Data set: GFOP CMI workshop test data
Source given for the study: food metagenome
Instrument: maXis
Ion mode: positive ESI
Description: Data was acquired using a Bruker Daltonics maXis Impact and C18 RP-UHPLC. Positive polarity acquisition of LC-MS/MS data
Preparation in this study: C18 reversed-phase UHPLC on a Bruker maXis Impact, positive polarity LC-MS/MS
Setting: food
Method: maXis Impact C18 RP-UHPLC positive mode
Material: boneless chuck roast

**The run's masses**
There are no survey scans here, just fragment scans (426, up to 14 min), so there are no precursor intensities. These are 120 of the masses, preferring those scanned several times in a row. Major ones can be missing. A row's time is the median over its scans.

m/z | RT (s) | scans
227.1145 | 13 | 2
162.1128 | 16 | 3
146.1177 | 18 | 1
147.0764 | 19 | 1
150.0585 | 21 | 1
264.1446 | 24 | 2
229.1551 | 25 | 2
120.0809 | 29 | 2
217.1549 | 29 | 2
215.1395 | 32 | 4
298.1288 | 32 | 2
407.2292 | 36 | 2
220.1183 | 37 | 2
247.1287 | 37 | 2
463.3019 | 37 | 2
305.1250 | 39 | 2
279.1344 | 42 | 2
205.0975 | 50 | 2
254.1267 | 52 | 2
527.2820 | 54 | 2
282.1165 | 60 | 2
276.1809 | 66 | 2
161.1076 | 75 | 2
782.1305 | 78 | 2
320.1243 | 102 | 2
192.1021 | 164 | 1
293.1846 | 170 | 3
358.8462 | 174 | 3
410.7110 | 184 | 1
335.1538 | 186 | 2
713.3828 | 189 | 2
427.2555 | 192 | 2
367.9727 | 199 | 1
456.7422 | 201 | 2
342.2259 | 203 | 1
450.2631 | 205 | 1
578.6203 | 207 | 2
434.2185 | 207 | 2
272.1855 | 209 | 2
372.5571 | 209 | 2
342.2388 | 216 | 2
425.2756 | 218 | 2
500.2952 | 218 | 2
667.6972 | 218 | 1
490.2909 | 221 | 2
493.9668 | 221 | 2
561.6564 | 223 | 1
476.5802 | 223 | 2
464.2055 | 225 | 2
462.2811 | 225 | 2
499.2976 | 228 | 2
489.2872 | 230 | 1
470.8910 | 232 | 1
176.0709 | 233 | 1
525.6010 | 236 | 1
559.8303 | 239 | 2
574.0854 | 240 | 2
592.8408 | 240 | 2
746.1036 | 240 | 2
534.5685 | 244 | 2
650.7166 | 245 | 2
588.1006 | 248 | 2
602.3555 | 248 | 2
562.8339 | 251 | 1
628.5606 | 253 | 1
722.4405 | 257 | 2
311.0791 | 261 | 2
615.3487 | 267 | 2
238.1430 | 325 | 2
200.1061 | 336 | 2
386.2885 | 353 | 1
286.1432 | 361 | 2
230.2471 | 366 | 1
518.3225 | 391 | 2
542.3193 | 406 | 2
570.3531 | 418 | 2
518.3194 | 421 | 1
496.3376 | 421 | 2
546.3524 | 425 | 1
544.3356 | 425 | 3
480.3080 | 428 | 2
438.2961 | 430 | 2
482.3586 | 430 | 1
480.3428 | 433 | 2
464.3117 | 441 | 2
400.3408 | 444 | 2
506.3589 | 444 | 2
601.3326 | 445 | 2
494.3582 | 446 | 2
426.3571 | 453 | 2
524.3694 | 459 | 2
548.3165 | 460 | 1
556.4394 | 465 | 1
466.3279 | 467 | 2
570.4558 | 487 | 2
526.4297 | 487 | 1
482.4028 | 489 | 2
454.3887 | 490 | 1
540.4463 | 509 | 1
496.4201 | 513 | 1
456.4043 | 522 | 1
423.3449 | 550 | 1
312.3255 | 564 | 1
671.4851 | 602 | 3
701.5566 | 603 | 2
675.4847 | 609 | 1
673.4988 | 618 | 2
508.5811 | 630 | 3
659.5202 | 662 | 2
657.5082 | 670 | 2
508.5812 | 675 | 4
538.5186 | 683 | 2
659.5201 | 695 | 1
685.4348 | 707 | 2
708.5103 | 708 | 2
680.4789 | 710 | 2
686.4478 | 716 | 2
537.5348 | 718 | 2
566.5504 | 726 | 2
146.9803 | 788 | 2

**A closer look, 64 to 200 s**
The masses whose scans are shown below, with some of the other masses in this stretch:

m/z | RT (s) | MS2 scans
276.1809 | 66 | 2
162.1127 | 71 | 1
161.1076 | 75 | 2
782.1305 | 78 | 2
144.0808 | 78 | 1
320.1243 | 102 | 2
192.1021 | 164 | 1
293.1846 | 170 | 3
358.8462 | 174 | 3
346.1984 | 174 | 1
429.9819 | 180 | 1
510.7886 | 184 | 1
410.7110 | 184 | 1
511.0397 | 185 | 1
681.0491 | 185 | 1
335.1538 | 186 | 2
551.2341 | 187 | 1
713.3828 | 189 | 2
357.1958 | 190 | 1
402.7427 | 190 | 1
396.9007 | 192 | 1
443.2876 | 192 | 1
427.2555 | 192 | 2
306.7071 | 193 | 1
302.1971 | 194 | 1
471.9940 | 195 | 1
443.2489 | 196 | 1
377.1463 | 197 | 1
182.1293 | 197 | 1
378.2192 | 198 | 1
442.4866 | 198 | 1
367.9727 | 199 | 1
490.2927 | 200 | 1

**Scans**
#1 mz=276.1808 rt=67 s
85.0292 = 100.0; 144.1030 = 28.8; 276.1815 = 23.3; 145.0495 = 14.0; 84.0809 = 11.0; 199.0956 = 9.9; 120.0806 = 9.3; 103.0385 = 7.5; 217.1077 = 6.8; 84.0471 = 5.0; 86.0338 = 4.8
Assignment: Level 3: CAR 6:0;O | C13H25NO5 | [M+H]+.
Fragment ions:
84.0809 = C5H10N+
85.0292 = C4H5O2+
103.0385 = C4H7O3+
120.0806 = C8H10N+
144.1030 = C7H14NO2+
145.0495 = C6H9O4+
199.0956 = C10H15O4+
217.1077 = C10H17O5+ loss of C3H9N
276.1815 = C13H26NO5+ (precursor)

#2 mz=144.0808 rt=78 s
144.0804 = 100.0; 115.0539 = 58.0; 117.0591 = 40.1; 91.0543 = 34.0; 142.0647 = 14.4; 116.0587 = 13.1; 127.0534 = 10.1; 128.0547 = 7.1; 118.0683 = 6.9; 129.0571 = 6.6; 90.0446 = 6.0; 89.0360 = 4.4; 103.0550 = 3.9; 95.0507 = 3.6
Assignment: Composition C10H10N+; not identified further. Estimated probability 0.92.
Fragment ions:
91.0543 = C7H7+ loss of C3H3N
103.0550 = C8H7+ loss of C2H3N
115.0539 = C9H7+ loss of CH3N
127.0534 = C10H7+ loss of NH3
144.0804 = C10H10N+ (precursor)

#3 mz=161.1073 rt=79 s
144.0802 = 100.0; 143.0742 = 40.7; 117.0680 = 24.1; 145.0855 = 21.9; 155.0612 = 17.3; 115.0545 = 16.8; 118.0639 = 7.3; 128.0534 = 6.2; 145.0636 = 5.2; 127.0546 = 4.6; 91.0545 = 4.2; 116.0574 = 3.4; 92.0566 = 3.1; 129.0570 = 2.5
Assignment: Composition C10H13N2+; not identified further. Estimated probability 1.00. Class: Indoles and derivatives.
Fragment ions:
91.0545 = C7H7+ loss of C3H6N2
115.0545 = C9H7+ loss of CH6N2
118.0639 = C8H8N+ loss of C2H5N
144.0802 = C10H10N+ loss of NH3

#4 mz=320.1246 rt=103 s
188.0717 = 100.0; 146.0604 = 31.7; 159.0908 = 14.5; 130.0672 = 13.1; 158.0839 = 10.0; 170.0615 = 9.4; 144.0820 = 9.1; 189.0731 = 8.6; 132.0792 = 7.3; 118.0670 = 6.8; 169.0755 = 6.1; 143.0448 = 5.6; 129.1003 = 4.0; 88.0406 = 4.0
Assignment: Tentatively aspartyltryptophan, NC(CC(=O)O)C(=O)NC(Cc1c[nH]c2ccccc12)C(=O)O or a related isomer (C15H17N3O5, [M+H]+). Estimated probability 0.62. Class: Carboxylic acids and derivatives.
Fragment ions:
143.0448 = C5H7N2O3+
144.0820 = C10H10N+
146.0604 = C9H8NO+
159.0908 = C10H11N2+
169.0755 = C11H9N2+
188.0717 = C11H10NO2+

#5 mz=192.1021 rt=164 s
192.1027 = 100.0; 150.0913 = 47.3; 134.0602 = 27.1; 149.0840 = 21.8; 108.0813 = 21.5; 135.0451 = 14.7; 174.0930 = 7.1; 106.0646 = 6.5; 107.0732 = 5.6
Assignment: Composition C11H14NO2+; not identified further. Estimated probability 1.00. Class: Pyridines and derivatives.
Fragment ions:
106.0646 = C7H8N+ loss of C4H6O2
108.0813 = C7H10N+ loss of C4H4O2
134.0602 = C8H8NO+ loss of C3H6O
135.0451 = C8H7O2+ loss of C3H7N
150.0913 = C9H12NO+ loss of C2H2O
192.1027 = C11H14NO2+ (precursor)

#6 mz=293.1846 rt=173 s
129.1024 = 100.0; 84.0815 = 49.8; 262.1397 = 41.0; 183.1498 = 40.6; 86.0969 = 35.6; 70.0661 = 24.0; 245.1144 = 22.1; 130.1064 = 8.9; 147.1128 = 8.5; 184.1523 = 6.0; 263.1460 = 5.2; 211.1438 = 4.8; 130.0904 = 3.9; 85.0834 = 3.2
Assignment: Tentative composition C16H25N2O3+. The call may need more than this one scan. Estimated probability 0.69.
Fragment ions:
70.0661 = C4H8N+
84.0815 = C5H10N+
86.0969 = C5H12N+
129.1024 = C6H13N2O+
147.1128 = C6H15N2O2+
183.1498 = C10H19N2O+
211.1438 = C11H19N2O2+ loss of C5H6O

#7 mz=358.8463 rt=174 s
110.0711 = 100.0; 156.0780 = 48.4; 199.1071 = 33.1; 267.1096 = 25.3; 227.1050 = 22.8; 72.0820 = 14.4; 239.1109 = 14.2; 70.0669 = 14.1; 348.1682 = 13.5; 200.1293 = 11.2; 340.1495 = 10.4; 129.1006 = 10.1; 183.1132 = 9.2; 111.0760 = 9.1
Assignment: Low-mass fragments fit 72.0820 C4H10N+.

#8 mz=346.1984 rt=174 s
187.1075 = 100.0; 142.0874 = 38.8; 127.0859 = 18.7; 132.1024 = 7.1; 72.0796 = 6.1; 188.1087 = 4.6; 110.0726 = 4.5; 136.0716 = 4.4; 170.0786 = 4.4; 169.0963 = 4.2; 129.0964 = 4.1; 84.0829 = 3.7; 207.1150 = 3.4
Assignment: Tentatively Asp-Val-Leu, CC(C)CC(NC(=O)C(NC(=O)C(N)CC(=O)O)C(C)C)C(=O)O or a related isomer (C15H27N3O6, [M+H]+). Estimated probability 0.51. Class: Polypeptides.
Fragment ions:
72.0796 = C4H10N+
127.0859 = C6H11N2O+
132.1024 = C6H14NO2+
136.0716 = C3H10N3O3+
142.0874 = C7H12NO2+
169.0963 = C8H13N2O2+
170.0786 = C3H12N3O5+
187.1075 = C8H15N2O3+
Possible structures for C15H27N3O6 [M+H]+ (probability):
Asp-Val-Leu, CC(C)CC(NC(=O)C(NC(=O)C(N)CC(=O)O)C(C)C)C(=O)O 0.10
Asp-Val-Ile, CCC(C)C(NC(=O)C(NC(=O)C(N)CC(=O)O)C(C)C)C(=O)O 0.08
not listed 0.82

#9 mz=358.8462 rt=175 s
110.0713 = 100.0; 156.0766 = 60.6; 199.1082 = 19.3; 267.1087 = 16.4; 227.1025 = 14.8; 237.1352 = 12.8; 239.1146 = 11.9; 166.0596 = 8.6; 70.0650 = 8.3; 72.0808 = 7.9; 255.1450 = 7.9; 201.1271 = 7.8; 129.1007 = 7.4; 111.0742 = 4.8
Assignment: Low-mass fragments fit 72.0808 C4H10N+, 70.0650 C4H8N+.

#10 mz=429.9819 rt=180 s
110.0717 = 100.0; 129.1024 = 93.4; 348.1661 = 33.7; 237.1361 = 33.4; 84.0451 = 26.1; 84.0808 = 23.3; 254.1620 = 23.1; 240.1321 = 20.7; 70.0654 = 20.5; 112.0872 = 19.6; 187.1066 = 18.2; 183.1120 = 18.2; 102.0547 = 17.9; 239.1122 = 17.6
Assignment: Low-mass fragments fit 102.0547 C4H8NO2+, 84.0808 C5H10N+, 84.0451 C4H6NO+, 70.0654 C4H8N+. Commonly read as 84.0808 (lysine or pipecolate immonium), 84.0451 (glutamate or glutamine fragment), 70.0654 (proline immonium), though other structures fit.

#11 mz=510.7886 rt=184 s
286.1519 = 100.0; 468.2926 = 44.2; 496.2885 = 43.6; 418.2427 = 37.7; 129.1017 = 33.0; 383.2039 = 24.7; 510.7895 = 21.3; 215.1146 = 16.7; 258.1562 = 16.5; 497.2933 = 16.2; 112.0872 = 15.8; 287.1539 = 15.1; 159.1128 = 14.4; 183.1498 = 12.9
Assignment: No confident match or formula.

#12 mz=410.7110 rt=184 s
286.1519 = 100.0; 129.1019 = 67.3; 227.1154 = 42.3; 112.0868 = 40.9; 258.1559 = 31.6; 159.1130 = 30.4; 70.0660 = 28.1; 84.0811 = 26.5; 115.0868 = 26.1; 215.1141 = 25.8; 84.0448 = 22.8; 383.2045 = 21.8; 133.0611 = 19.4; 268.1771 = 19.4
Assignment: Low-mass fragments fit 115.0868 C5H11N2O+, 84.0811 C5H10N+, 84.0448 C4H6NO+, 70.0660 C4H8N+. Commonly read as 84.0811 (lysine or pipecolate immonium), 84.0448 (glutamate or glutamine fragment), 70.0660 (proline immonium), though other structures fit.

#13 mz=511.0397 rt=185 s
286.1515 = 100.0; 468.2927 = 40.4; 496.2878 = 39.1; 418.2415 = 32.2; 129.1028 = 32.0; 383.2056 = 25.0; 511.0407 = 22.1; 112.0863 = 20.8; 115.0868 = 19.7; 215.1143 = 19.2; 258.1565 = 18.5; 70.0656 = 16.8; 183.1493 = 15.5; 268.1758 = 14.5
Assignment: Low-mass fragments fit 115.0868 C5H11N2O+, 70.0656 C4H8N+. Commonly read as 70.0656 (proline immonium), though other structures fit.

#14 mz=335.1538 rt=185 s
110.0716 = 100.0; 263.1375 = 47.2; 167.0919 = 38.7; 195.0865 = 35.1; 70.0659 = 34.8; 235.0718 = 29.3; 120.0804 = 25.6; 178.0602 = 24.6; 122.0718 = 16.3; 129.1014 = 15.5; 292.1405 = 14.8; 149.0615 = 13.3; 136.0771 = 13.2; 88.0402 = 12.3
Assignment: Low-mass fragments fit 88.0402 C3H6NO2+, 70.0659 C4H8N+. Commonly read as 70.0659 (proline immonium), though other structures fit.

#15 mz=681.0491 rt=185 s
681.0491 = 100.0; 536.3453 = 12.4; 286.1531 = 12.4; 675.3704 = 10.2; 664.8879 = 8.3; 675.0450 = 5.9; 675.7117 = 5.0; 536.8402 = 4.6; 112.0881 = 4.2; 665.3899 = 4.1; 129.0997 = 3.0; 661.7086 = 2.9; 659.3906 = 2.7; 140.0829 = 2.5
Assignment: Unknown.

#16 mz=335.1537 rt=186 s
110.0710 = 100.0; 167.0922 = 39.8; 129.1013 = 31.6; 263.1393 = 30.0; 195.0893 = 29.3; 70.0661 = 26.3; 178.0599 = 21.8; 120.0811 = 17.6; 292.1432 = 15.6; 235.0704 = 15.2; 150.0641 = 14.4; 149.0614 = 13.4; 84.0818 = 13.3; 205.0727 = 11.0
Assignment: Low-mass fragments fit 120.0811 C8H10N+, 84.0818 C5H10N+, 70.0661 C4H8N+. Commonly read as 120.0811 (phenylalanine immonium), 70.0661 (proline immonium), though other structures fit.

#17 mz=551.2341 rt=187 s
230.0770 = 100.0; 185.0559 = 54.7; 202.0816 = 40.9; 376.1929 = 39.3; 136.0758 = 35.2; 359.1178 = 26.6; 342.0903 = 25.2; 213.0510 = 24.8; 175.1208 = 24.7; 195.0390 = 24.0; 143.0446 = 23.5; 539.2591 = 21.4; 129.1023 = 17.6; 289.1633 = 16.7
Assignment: Unassigned.

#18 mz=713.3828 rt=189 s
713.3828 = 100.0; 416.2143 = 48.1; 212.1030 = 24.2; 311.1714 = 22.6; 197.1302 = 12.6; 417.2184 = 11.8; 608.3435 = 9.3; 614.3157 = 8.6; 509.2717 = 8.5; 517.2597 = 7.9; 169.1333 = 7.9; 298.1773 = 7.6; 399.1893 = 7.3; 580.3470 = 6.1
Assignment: Ion C31H53N8O11+, likely [M+H]+ of C31H52N8O11; structure open. Estimated probability 0.91. Class: Peptidomimetics.
Fragment ions:
169.1333 = C9H17N2O+
212.1030 = C9H14N3O3+
608.3435 = C28H46N7O8+
614.3157 = C26H44N7O10+ loss of C5H9NO
713.3828 = C31H53N8O11+ (precursor)
Possible structures for C31H52N8O11 [M+H]+ (probability):
CC(C)C(N)C(=O)N1CCCC1C(=O)NC(C(=O)N1CCCC1C(=O)NC(CC(N)=O)C(=O)NC(C(=O)NC(CO)C(=O)O)C(C)C)C(C)O (in silico) 0.15
not listed 0.85

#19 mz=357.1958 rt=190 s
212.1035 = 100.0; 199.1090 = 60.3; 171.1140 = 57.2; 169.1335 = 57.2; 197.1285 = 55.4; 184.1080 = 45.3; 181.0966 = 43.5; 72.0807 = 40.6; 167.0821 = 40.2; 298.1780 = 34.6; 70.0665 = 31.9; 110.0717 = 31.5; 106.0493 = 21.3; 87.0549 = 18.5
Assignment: Low-mass fragments fit 106.0493 C3H8NO3+, 87.0549 C3H7N2O+, 72.0807 C4H10N+, 70.0665 C4H8N+. Commonly read as 70.0665 (proline immonium), though other structures fit.

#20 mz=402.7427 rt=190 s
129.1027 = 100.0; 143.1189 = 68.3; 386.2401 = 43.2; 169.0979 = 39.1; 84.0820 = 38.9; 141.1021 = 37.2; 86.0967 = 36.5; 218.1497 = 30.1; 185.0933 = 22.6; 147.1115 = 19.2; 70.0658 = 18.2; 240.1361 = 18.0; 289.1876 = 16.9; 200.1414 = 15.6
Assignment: Low-mass fragments fit 147.1115 C6H15N2O2+, 143.1189 C7H15N2O+, 86.0967 C5H12N+, 84.0820 C5H10N+, 70.0658 C4H8N+. Commonly read as 86.0967 (leucine or isoleucine immonium), 84.0820 (lysine or pipecolate immonium), 70.0658 (proline immonium), though other structures fit.

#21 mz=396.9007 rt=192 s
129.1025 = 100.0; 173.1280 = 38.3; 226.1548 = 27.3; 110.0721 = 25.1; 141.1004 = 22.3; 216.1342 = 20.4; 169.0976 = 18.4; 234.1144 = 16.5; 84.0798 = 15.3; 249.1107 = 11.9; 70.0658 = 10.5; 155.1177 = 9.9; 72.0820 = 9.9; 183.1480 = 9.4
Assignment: Low-mass fragments fit 84.0798 C5H10N+, 72.0820 C4H10N+, 70.0658 C4H8N+. Commonly read as 84.0798 (lysine or pipecolate immonium), though other structures fit.

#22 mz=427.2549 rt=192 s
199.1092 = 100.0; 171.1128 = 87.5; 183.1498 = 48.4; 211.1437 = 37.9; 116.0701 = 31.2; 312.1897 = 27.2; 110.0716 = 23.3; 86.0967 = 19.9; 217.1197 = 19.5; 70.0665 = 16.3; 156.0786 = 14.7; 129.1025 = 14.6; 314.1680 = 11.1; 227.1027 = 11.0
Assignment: Ion C20H35N4O6+, likely [M+H]+ of C20H34N4O6; structure open. Estimated probability 0.98. Class: Polypeptides.
Fragment ions:
70.0665 = C4H8N+
86.0967 = C5H12N+
110.0716 = C5H8N3+
116.0701 = C5H10NO2+
129.1025 = C6H13N2O+
171.1128 = C8H15N2O2+
183.1498 = C10H19N2O+
199.1092 = C9H15N2O3+
211.1437 = C11H19N2O2+
217.1197 = C9H17N2O4+
227.1027 = C10H15N2O4+
312.1897 = C15H26N3O4+
314.1680 = C14H24N3O5+
Possible structures for C20H34N4O6 [M+H]+ (probability):
CCC(C)C(NC(=O)C1CCCN1C(=O)C(N)C(C)O)C(=O)N1CCCC1C(=O)O (in silico) 0.07
CC(C)CC(NC(=O)C1CCCN1C(=O)C(N)C(C)O)C(=O)N1CCCC1C(=O)O (in silico) 0.06
not listed 0.87

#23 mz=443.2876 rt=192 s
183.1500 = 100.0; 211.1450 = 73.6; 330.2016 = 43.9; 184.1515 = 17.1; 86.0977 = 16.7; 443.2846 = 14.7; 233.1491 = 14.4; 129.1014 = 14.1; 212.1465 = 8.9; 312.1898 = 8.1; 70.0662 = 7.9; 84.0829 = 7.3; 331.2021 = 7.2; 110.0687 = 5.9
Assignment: Ion C21H39N4O6+, likely [M+H]+ of C21H38N4O6; structure open. Estimated probability 0.97. Class: Polypeptides.
Fragment ions:
70.0662 = C4H8N+
86.0977 = C5H12N+
129.1014 = C6H13N2O+
183.1500 = C10H19N2O+
211.1450 = C11H19N2O2+
233.1491 = C10H21N2O4+
312.1898 = C15H26N3O4+
330.2016 = C15H28N3O5+
443.2846 = C21H39N4O6+ (precursor)
Possible structures for C21H38N4O6 [M+H]+ (probability):
CCC(C)C(N)C(=O)N1CCCC1C(=O)NC(C(=O)NC(C(=O)O)C(C)O)C(C)CC (in silico) 0.06
CCC(C)C(N)C(=O)N1CCCC1C(=O)NC(CC(C)C)C(=O)NC(C(=O)O)C(C)O (in silico) 0.04
not listed 0.90

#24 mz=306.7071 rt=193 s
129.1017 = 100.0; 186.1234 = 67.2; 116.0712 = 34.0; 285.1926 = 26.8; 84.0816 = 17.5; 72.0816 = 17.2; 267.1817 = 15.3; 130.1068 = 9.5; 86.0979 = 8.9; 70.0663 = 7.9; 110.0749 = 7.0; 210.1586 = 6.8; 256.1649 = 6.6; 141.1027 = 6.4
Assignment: Low-mass fragments fit 84.0816 C5H10N+, 72.0816 C4H10N+, 70.0663 C4H8N+. Commonly read as 84.0816 (lysine or pipecolate immonium), though other structures fit.

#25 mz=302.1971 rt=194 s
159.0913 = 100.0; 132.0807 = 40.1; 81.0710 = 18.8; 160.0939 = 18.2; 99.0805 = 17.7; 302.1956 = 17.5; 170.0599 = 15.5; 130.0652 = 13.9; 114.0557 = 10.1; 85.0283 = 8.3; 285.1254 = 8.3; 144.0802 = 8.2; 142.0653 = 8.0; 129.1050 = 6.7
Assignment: Tentative composition C15H28NO5+. The call may need more than this one scan. Much of the strong signal is not assigned to this ion.

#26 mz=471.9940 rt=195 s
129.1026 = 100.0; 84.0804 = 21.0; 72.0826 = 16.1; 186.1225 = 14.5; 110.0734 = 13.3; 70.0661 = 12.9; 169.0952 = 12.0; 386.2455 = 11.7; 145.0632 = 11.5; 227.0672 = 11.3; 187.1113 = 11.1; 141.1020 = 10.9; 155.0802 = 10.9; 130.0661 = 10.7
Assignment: Low-mass fragments fit 130.0661 C9H8N+, 84.0804 C5H10N+, 70.0661 C4H8N+. Commonly read as 84.0804 (lysine or pipecolate immonium), though other structures fit.

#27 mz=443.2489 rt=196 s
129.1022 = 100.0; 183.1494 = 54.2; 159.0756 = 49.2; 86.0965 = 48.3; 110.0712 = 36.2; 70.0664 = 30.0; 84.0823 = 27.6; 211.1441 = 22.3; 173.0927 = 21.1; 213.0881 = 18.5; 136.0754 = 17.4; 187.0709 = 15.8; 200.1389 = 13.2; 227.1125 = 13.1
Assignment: Low-mass fragments fit 86.0965 C5H12N+, 70.0664 C4H8N+. Commonly read as 86.0965 (leucine or isoleucine immonium), 70.0664 (proline immonium), though other structures fit.

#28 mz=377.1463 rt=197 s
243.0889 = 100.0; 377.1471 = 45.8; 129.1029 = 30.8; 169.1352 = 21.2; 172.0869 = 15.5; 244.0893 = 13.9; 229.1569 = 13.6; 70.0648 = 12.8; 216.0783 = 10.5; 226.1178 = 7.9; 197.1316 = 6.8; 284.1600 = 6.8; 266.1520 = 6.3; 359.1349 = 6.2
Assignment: Tentatively Riboflavin, Cc1cc2nc3c(=O)[nH]c(=O)nc-3n(CC(O)C(O)C(O)CO)c2cc1C (C17H20N4O6, [M+H]+). Estimated probability 0.67. Class: Pteridines and derivatives.
Fragment ions:
70.0648 = C4H8N+
129.1029 = C6H13N2O+
172.0869 = C10H10N3+
197.1316 = C15H17+
226.1178 = C10H16N3O3+
359.1349 = C17H19N4O5+ loss of H2O
377.1471 = C17H21N4O6+ (precursor)
Possible structures for C17H20N4O6 [M+H]+ (probability):
Riboflavin, Cc1cc2nc3c(=O)[nH]c(=O)nc-3n(CC(O)C(O)C(O)CO)c2cc1C 0.67
Cc1cc2nc3[nH]c(=O)n(CC(O)C(O)C(O)CO)c(=O)c3nc2cc1C 0.10
Cc1cc2nc(-c3nnco3)c(=O)n(CC(O)C(O)C(O)CO)c2cc1C 0.07
Cc1cccc2c1nc1c(=O)n(C)c(=O)nc-1n2CC(O)C(O)C(O)CO 0.04
not listed 0.12

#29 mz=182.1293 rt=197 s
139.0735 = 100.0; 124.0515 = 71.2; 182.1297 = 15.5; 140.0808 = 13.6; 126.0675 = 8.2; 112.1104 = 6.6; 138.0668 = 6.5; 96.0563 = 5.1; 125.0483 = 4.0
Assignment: Tentative formulas, best first: C9H16N3O+ 0.26.

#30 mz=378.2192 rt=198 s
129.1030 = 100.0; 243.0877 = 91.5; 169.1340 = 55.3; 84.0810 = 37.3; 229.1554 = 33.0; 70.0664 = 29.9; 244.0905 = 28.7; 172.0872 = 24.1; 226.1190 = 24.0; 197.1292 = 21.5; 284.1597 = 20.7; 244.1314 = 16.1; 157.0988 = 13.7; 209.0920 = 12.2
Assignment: Low-mass fragments fit 84.0810 C5H10N+, 70.0664 C4H8N+. Commonly read as 84.0810 (lysine or pipecolate immonium), 70.0664 (proline immonium), though other structures fit.

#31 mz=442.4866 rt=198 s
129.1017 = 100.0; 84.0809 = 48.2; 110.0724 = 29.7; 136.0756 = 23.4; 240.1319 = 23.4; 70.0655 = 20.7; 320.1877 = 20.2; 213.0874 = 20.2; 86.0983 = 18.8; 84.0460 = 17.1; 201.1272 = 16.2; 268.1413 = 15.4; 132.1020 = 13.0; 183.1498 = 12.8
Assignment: Low-mass fragments fit 84.0809 C5H10N+, 70.0655 C4H8N+. Commonly read as 84.0809 (lysine or pipecolate immonium), 70.0655 (proline immonium), though other structures fit.

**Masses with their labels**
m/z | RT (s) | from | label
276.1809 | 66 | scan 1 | CAR 6:0;O, C13H25NO5 [M+H]+
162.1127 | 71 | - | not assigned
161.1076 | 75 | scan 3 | C10H13N2+
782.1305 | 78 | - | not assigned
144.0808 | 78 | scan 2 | C10H10N+
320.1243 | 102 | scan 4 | tentatively aspartyltryptophan or an isomer, C15H17N3O5 [M+H]+
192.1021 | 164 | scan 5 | C11H14NO2+
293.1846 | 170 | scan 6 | tentatively C16H25N2O3+
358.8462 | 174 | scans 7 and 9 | not assigned
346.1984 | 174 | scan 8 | tentatively Asp-Val-Leu or an isomer, C15H27N3O6 [M+H]+
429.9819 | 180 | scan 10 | not assigned
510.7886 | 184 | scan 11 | not assigned
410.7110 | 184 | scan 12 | not assigned
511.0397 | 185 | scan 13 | not assigned
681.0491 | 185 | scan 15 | not assigned
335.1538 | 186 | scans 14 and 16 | not assigned
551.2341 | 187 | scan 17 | not assigned
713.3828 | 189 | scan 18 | probably C31H52N8O11 [M+H]+
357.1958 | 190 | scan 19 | not assigned
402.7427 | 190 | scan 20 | not assigned
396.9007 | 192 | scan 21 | not assigned
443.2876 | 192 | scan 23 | probably C21H38N4O6 [M+H]+
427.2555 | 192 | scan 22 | probably C20H34N4O6 [M+H]+
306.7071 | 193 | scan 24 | not assigned
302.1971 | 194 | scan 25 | tentatively C15H28NO5+ (the spectrum may be mixed)
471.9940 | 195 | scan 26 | not assigned
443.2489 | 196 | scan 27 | not assigned
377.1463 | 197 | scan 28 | tentatively Riboflavin, C17H20N4O6 [M+H]+
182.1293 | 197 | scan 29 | not assigned
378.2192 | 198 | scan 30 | not assigned
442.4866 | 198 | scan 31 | not assigned
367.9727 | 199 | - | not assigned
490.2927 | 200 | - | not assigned